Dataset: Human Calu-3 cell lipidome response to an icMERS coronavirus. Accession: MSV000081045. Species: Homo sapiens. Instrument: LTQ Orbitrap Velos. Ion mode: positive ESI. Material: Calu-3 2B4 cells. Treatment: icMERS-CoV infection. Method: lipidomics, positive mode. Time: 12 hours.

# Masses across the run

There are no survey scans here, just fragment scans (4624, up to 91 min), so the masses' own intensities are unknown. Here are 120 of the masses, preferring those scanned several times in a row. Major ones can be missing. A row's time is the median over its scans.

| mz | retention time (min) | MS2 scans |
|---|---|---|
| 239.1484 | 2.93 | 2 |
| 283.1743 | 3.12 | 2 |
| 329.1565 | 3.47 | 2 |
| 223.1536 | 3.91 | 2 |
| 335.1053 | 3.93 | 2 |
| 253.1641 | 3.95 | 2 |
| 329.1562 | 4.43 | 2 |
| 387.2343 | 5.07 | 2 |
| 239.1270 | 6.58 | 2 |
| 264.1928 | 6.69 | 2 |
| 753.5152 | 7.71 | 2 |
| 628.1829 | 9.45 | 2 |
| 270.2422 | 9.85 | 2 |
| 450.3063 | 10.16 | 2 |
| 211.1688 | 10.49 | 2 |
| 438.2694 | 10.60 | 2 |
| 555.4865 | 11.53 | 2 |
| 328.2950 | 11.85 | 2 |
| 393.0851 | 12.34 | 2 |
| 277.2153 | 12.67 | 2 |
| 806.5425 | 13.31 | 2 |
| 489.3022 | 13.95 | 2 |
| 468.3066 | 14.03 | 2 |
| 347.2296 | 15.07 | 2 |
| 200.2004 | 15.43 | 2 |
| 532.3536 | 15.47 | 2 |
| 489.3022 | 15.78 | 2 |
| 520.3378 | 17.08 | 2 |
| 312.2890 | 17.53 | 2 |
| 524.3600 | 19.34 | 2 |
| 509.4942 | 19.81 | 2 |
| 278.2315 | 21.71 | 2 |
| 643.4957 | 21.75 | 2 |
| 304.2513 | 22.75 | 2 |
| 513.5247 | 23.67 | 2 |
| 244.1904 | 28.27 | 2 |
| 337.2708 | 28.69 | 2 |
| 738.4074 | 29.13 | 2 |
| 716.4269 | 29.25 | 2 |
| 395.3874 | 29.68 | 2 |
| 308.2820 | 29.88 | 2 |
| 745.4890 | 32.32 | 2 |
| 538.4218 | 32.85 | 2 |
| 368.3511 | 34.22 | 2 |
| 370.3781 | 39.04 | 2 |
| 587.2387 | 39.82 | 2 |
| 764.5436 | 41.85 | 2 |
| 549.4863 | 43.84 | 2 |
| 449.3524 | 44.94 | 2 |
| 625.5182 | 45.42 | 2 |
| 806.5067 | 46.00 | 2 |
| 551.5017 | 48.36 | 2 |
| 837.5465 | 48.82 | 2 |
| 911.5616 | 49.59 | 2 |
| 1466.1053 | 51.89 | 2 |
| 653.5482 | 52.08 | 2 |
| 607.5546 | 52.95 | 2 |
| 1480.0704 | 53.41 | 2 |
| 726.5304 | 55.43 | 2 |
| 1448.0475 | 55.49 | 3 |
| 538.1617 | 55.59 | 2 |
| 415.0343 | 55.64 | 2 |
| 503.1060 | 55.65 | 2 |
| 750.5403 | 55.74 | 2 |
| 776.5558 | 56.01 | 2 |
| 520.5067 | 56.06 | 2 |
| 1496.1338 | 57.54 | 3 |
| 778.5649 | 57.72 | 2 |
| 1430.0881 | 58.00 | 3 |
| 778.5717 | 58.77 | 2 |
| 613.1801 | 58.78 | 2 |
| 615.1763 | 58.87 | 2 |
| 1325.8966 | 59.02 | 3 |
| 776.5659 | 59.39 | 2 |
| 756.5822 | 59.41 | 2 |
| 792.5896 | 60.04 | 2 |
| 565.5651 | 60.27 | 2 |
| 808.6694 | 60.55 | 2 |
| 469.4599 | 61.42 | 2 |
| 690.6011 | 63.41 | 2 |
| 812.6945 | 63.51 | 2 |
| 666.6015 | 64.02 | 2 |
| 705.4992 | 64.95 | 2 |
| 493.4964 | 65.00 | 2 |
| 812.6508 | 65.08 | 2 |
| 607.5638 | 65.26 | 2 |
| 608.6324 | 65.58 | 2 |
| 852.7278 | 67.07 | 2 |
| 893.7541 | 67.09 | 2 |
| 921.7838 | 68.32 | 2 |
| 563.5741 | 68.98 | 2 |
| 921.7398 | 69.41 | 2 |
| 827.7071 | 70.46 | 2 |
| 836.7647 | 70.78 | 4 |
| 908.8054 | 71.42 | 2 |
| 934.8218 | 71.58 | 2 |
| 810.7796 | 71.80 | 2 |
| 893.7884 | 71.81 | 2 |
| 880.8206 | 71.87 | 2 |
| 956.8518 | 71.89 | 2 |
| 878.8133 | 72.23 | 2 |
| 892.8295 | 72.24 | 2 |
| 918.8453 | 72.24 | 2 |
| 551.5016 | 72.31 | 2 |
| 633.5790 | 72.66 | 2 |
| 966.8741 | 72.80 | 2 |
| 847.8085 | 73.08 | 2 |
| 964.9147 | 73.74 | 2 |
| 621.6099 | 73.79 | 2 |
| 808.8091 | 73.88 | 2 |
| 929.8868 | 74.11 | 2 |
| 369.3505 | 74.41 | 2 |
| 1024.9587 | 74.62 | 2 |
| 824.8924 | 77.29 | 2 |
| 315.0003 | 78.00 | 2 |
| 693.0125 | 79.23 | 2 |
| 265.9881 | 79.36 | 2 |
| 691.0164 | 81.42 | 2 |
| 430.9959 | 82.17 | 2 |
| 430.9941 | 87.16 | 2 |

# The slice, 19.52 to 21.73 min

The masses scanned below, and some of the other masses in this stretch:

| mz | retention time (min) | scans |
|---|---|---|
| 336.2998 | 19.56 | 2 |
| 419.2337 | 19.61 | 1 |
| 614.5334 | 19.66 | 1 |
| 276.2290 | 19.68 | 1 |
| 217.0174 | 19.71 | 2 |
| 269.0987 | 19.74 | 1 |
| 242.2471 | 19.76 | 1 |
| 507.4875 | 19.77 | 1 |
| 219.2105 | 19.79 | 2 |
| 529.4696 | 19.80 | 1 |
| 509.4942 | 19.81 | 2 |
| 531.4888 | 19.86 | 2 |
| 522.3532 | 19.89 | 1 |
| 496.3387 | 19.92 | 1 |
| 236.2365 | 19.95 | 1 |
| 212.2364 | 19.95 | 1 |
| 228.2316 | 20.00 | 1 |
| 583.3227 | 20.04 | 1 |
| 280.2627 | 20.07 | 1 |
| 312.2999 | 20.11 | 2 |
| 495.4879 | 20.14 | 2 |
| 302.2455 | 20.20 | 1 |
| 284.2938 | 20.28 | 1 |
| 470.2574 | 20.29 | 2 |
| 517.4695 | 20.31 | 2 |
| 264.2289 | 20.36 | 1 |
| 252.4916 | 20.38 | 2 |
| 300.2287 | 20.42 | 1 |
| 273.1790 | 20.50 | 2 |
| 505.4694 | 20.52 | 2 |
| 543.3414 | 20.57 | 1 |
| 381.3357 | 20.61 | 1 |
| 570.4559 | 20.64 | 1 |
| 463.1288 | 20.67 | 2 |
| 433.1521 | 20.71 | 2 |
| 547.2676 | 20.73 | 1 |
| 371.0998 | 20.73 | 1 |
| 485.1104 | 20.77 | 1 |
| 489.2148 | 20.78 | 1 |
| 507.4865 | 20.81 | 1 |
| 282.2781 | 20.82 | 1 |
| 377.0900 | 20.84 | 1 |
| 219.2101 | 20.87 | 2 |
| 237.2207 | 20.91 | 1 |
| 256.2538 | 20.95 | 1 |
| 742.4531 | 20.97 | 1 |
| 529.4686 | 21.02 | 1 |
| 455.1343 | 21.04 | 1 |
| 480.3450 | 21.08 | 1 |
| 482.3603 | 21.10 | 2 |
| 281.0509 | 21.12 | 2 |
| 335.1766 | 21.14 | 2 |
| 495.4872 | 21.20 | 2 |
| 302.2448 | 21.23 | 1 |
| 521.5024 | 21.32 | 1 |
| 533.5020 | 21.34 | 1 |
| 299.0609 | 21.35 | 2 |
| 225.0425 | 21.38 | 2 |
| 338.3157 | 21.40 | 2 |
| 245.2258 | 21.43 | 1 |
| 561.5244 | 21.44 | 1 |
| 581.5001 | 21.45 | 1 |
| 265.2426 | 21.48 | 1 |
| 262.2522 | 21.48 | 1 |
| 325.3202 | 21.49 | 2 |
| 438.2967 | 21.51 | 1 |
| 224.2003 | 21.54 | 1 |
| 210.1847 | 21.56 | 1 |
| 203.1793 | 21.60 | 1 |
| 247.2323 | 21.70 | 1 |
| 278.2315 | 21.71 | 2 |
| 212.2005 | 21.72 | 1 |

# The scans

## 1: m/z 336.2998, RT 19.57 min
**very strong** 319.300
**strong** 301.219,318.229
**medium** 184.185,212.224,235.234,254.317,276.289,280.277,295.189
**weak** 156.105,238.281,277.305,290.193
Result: Best ion formula, uncertain: C20H38N3O+. (p = 0.53).
Peak formulas, by exact mass:
m/z 319.300 C20H37N3+•

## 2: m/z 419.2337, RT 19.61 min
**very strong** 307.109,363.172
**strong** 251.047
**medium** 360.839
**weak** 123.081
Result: Tentatively CC(C)(C)c1ccc(OP(=O)(O)Oc2ccccc2C(C)(C)C)c(C(C)(C)C)c1 or a related isomer (C24H35O4P, [M+H]+). (p = 0.50). Class: Organic phosphoric acids and derivatives.
Chance of each structure for C24H35O4P [M+H]+:
CC(C)(C)c1ccc(OP(=O)(O)Oc2ccccc2C(C)(C)C)c(C(C)(C)C)c1: 0.13
CC(C)(C)c1ccc(OP(=O)(O)Oc2ccc(C(C)(C)C)cc2C(C)(C)C)cc1 (in silico): 0.05
not listed: 0.82
Peak formulas, by exact mass:
m/z 363.172 C20H28O4P+ (loss of C4H8)
m/z 307.109 C16H20O4P+
m/z 251.047 C12H12O4P+

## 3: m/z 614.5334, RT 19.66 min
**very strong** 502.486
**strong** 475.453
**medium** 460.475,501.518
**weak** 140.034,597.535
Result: Best ion formula, uncertain: C36H72NO6+. This scan alone may not settle the call.

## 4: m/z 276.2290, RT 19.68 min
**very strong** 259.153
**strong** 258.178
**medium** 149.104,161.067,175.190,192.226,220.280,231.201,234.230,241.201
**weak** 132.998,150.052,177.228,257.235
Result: Ion formula C16H31NNaO+; adduct and structure open. Another ion of the same compound would help confirm this. Some main peaks are unassigned, so the spectrum may be mixed.

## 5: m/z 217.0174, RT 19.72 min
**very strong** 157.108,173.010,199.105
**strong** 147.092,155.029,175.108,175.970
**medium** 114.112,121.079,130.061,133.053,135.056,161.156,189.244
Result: No confident match or formula.

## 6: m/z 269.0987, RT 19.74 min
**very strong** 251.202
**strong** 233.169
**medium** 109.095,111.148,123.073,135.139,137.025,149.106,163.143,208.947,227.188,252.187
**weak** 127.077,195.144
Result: Best ion formula, uncertain: C17H17OS+. This scan alone may not settle the call. Some main peaks are unassigned, so the spectrum may be mixed.

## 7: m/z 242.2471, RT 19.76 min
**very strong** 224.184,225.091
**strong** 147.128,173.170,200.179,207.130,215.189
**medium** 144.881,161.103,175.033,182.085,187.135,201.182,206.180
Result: Best ion formula, uncertain: C15H32NO+. This scan alone may not settle the call. Some main peaks are unassigned, so the spectrum may be mixed.

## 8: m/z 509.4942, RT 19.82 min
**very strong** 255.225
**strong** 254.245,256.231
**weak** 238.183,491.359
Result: Best ion formula, uncertain: C32H63N2O2+. The selected precursor is its M+2 isotope peak.

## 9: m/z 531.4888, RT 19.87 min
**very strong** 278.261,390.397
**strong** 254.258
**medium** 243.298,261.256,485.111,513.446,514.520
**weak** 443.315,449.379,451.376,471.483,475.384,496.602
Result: Best ion formula, uncertain: C34H63N2O2+. This scan alone may not settle the call. (p = 0.53)

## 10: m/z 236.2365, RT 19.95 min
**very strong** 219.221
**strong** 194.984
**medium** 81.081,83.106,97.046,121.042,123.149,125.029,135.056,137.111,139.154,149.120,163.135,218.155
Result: Best ion formula, uncertain: C16H30N+. This scan alone may not settle the call. Some main peaks are unassigned, so the spectrum may be mixed.

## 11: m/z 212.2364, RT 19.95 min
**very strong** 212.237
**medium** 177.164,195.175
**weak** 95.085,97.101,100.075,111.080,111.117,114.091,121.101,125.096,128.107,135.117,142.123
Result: Fragments with one fitting formula: 111.117 C8H15+, 97.101 C7H13+.

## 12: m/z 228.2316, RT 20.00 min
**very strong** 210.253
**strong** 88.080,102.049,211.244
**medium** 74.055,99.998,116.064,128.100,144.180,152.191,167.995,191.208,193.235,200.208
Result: Best ion formula, uncertain: C14H30NO+. Some main peaks are unassigned, so the spectrum may be mixed.

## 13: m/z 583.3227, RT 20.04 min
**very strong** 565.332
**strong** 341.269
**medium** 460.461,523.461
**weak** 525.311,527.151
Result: Best ion formula, uncertain: C32H48NaO8+. Some main peaks are unassigned, so the spectrum may be mixed.

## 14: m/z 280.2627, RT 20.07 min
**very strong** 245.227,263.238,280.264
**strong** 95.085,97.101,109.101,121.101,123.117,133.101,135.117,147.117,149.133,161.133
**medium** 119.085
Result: Likely the lipid FA 18:2 amide (C18H33NO, [M+H]+). (p = 0.76).
Peak formulas, by exact mass:
m/z 280.264 C18H34NO+ precursor
m/z 263.238 C18H31O+ (loss of NH3)
m/z 245.227 C18H29+ (loss of H2O + NH3)
m/z 149.133 C11H17+
m/z 147.117 C11H15+
m/z 135.117 C10H15+
m/z 133.101 C10H13+
m/z 123.117 C9H15+
m/z 121.101 C9H13+
m/z 119.085 C9H11+
m/z 109.101 C8H13+
m/z 97.101 C7H13+
m/z 95.085 C7H11+

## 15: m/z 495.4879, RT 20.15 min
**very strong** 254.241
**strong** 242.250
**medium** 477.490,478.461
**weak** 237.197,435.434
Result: Best ion formula, uncertain: C31H63N2O2+. This scan alone may not settle the call. Some main peaks are unassigned, so the spectrum may be mixed.

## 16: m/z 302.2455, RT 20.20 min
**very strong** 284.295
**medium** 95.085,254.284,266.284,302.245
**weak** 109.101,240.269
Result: Best ion formula, uncertain: C18H33NNaO+. Another ion of the same compound would help confirm this. Some main peaks are unassigned, so the spectrum may be mixed.

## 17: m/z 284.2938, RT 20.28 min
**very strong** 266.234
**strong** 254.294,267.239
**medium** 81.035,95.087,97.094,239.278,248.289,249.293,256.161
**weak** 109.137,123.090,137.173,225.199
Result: Best ion formula, uncertain: C18H38NO+. Some main peaks are unassigned, so the spectrum may be mixed.

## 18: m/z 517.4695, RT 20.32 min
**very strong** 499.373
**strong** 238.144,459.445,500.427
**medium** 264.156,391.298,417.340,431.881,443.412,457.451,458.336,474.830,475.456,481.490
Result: Best ion formula, uncertain: C31H62N2NaO2+. Another ion of the same compound would help confirm this.

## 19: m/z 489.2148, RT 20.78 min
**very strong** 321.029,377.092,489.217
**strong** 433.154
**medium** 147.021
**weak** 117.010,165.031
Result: Ranked ion formulas (unconfirmed): C23H39O7P2+, score 0.36; C28H35NaO4P+, score 0.09. Losses from the precursor: C4H8 to 433.154.

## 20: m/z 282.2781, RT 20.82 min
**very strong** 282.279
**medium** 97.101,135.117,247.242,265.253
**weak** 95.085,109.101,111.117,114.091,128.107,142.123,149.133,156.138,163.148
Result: A weak lead: FA 18:1 amide, C18H35NO, [M+H]+. (p = 0.61).
Peak formulas, by exact mass:
m/z 282.279 C18H36NO+ precursor
m/z 265.253 C18H33O+ (loss of NH3)
m/z 247.242 C18H31+ (loss of H2O + NH3)
m/z 156.138 C9H18NO+
m/z 149.133 C11H17+
m/z 142.123 C8H16NO+
m/z 135.117 C10H15+
m/z 128.107 C7H14NO+
m/z 114.091 C6H12NO+
m/z 111.117 C8H15+
m/z 109.101 C8H13+
m/z 97.101 C7H13+
m/z 95.085 C7H11+

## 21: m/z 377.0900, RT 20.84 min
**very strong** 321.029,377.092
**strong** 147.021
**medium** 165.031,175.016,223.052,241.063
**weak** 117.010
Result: Likely metal adduct ion. (p = 0.66)

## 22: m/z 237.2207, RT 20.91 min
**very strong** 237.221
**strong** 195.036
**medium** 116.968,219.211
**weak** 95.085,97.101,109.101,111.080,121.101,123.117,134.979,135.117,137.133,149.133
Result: Ion formula C16H29O+; adduct and structure open.

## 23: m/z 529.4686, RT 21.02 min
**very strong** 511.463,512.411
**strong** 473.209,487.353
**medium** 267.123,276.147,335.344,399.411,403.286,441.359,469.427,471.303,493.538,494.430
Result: Best ion formula, uncertain: C32H62N2NaO2+. Another ion of the same compound would help confirm this.

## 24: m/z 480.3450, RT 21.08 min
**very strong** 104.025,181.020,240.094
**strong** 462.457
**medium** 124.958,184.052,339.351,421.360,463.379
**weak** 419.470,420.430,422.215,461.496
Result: Best ion formula, uncertain: C24H51NO6P+. This scan alone may not settle the call.

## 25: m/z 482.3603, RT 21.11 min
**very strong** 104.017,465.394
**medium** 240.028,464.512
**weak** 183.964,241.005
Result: Ion formula C24H53NO6P+; adduct and structure open. This scan alone may not settle the call. Some main peaks are unassigned, so the spectrum may be mixed.

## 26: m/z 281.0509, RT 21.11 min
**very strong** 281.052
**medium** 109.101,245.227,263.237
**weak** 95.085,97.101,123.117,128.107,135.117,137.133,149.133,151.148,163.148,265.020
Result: No confident match or formula.

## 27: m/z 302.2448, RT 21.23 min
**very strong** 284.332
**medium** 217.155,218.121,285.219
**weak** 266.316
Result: Ion formula C18H33NNaO+; adduct and structure open. Another ion of the same compound would help confirm this. Some main peaks are unassigned, so the spectrum may be mixed.

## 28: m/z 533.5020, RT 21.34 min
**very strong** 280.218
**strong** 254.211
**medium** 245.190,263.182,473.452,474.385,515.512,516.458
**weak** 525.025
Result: Ranked ion formulas (unconfirmed): C34H65N2O2+, score 0.48.

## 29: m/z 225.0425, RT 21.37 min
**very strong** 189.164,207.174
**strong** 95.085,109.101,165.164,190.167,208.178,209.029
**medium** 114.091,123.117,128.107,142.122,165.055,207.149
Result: No annotation.

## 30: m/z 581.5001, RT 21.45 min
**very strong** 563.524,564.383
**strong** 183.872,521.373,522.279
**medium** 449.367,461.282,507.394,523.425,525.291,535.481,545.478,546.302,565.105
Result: Best ion formula, uncertain: C36H66N2NaO2+. Another ion of the same compound would help confirm this.

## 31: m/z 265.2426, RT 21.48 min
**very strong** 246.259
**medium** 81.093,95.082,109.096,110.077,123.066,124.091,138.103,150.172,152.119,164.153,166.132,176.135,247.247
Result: No confident match or formula.

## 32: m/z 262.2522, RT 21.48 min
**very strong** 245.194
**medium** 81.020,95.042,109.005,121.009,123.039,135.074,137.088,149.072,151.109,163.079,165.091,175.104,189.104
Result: Best ion formula, uncertain: C18H32N+. This scan alone may not settle the call. Some main peaks are unassigned, so the spectrum may be mixed.

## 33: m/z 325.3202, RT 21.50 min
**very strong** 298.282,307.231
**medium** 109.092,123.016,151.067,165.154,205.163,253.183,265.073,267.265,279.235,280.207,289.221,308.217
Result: Best ion formula, uncertain: C20H41N2O+. This scan alone may not settle the call. Some main peaks are unassigned, so the spectrum may be mixed.

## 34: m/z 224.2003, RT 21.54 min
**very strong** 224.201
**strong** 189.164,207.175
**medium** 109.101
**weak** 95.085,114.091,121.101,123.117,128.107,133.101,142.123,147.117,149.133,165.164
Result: A weak lead: FA 14:2 amide, C14H25NO, [M+H]+. (p = 0.75).
Peak formulas, by exact mass:
m/z 224.201 C14H26NO+ precursor
m/z 207.175 C14H23O+ (loss of NH3)
m/z 189.164 C14H21+ (loss of H2O + NH3)
m/z 165.164 C12H21+ (loss of C2H5NO)
m/z 147.117 C11H15+
m/z 142.123 C8H16NO+ (loss of C6H10)
m/z 128.107 C7H14NO+ (loss of C7H12)
m/z 123.117 C9H15+
m/z 114.091 C6H12NO+
m/z 109.101 C8H13+
m/z 95.085 C7H11+

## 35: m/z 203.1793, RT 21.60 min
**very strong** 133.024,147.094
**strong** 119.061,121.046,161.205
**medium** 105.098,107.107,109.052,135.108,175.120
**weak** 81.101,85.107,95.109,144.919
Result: Best ion formula, uncertain: C15H23+. This scan alone may not settle the call. Some main peaks are unassigned, so the spectrum may be mixed.

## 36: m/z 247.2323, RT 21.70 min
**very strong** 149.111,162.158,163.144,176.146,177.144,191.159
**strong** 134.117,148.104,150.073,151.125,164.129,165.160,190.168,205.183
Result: No confident match or formula.

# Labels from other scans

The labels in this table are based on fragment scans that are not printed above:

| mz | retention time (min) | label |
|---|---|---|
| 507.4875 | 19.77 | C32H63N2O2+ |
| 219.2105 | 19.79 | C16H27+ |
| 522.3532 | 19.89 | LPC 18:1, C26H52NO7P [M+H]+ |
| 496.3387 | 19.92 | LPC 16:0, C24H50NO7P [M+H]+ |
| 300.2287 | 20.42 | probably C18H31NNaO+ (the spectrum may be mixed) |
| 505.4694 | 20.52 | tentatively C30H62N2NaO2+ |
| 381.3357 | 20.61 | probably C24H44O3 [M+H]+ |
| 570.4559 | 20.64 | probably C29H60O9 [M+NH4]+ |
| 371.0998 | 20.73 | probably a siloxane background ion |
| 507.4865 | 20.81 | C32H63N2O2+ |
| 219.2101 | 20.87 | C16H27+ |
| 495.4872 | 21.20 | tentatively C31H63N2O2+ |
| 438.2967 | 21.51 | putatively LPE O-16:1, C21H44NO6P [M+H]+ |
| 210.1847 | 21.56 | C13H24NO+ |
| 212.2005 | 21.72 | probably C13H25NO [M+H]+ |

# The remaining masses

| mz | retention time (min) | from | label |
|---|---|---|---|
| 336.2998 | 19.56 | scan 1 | tentatively C20H38N3O+ |
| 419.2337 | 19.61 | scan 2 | tentatively CC(C)(C)c1ccc(OP(=O)(O)Oc2ccccc2C(C)(C)C)c(C(C)(C)C)c1 or an isomer, C24H35O4P [M+H]+, usually a lab contaminant |
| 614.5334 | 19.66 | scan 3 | tentatively C36H72NO6+ |
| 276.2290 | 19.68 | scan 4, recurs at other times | probably C16H31NNaO+ (the spectrum may be mixed) (perhaps background, or a peak's tail) |
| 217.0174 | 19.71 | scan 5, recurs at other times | not assigned (perhaps background, or a peak's tail) |
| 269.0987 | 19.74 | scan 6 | tentatively C17H17OS+ (the spectrum may be mixed) |
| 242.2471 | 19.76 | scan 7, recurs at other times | tentatively C15H32NO+ (the spectrum may be mixed) (perhaps background, or a peak's tail) |
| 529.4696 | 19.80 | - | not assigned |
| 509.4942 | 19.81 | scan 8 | perhaps an isotope peak of C32H63N2O2+ |
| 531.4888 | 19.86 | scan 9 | tentatively C34H63N2O2+ |
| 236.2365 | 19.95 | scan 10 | tentatively C16H30N+ (the spectrum may be mixed) |
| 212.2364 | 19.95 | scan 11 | not assigned |
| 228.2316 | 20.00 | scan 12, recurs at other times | tentatively C14H30NO+ (the spectrum may be mixed) (perhaps background, or a peak's tail) |
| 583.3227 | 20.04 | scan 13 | tentatively C32H48NaO8+ (the spectrum may be mixed) |
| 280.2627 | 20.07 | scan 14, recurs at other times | likely FA 18:2 amide, C18H33NO [M+H]+ (perhaps background, or a peak's tail) |
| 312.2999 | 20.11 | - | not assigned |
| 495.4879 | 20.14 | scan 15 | tentatively C31H63N2O2+ (the spectrum may be mixed) |
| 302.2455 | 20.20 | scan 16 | tentatively C18H33NNaO+ (the spectrum may be mixed) |
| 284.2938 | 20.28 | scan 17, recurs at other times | tentatively C18H38NO+ (the spectrum may be mixed) (perhaps background, or a peak's tail) |
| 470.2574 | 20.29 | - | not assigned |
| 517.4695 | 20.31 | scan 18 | tentatively C31H62N2NaO2+ |
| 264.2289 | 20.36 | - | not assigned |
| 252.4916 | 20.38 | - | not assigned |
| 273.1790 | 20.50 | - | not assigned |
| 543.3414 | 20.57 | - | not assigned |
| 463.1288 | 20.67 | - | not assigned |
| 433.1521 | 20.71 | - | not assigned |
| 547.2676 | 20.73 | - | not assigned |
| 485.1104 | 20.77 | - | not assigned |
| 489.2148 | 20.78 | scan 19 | not assigned |
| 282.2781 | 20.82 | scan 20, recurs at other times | tentatively FA 18:1 amide, C18H35NO [M+H]+, usually a lab contaminant (perhaps background, or a peak's tail) |
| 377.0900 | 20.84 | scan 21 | probably a metal adduct ion |
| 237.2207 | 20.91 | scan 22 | probably C16H29O+ |
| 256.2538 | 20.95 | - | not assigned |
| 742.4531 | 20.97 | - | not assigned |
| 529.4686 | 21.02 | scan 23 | tentatively C32H62N2NaO2+ |
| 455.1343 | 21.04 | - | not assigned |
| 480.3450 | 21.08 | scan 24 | tentatively C24H51NO6P+ |
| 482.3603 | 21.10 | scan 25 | probably C24H53NO6P+ (the spectrum may be mixed) |
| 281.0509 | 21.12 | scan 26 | not assigned |
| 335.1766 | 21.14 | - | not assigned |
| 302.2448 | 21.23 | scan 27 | probably C18H33NNaO+ (the spectrum may be mixed) |
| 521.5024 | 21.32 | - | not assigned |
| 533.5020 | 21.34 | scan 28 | not assigned |
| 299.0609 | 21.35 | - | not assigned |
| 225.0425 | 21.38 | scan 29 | not assigned |
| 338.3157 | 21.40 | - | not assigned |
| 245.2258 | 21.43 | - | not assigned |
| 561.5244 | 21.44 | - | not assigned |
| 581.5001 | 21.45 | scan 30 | tentatively C36H66N2NaO2+ |
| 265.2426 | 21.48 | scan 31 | not assigned |
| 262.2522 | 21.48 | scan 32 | tentatively C18H32N+ (the spectrum may be mixed) |
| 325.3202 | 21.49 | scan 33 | tentatively C20H41N2O+ (the spectrum may be mixed) |
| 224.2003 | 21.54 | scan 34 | tentatively FA 14:2 amide, C14H25NO [M+H]+ |
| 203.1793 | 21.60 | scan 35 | tentatively C15H23+ (the spectrum may be mixed) |
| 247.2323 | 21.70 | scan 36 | not assigned |
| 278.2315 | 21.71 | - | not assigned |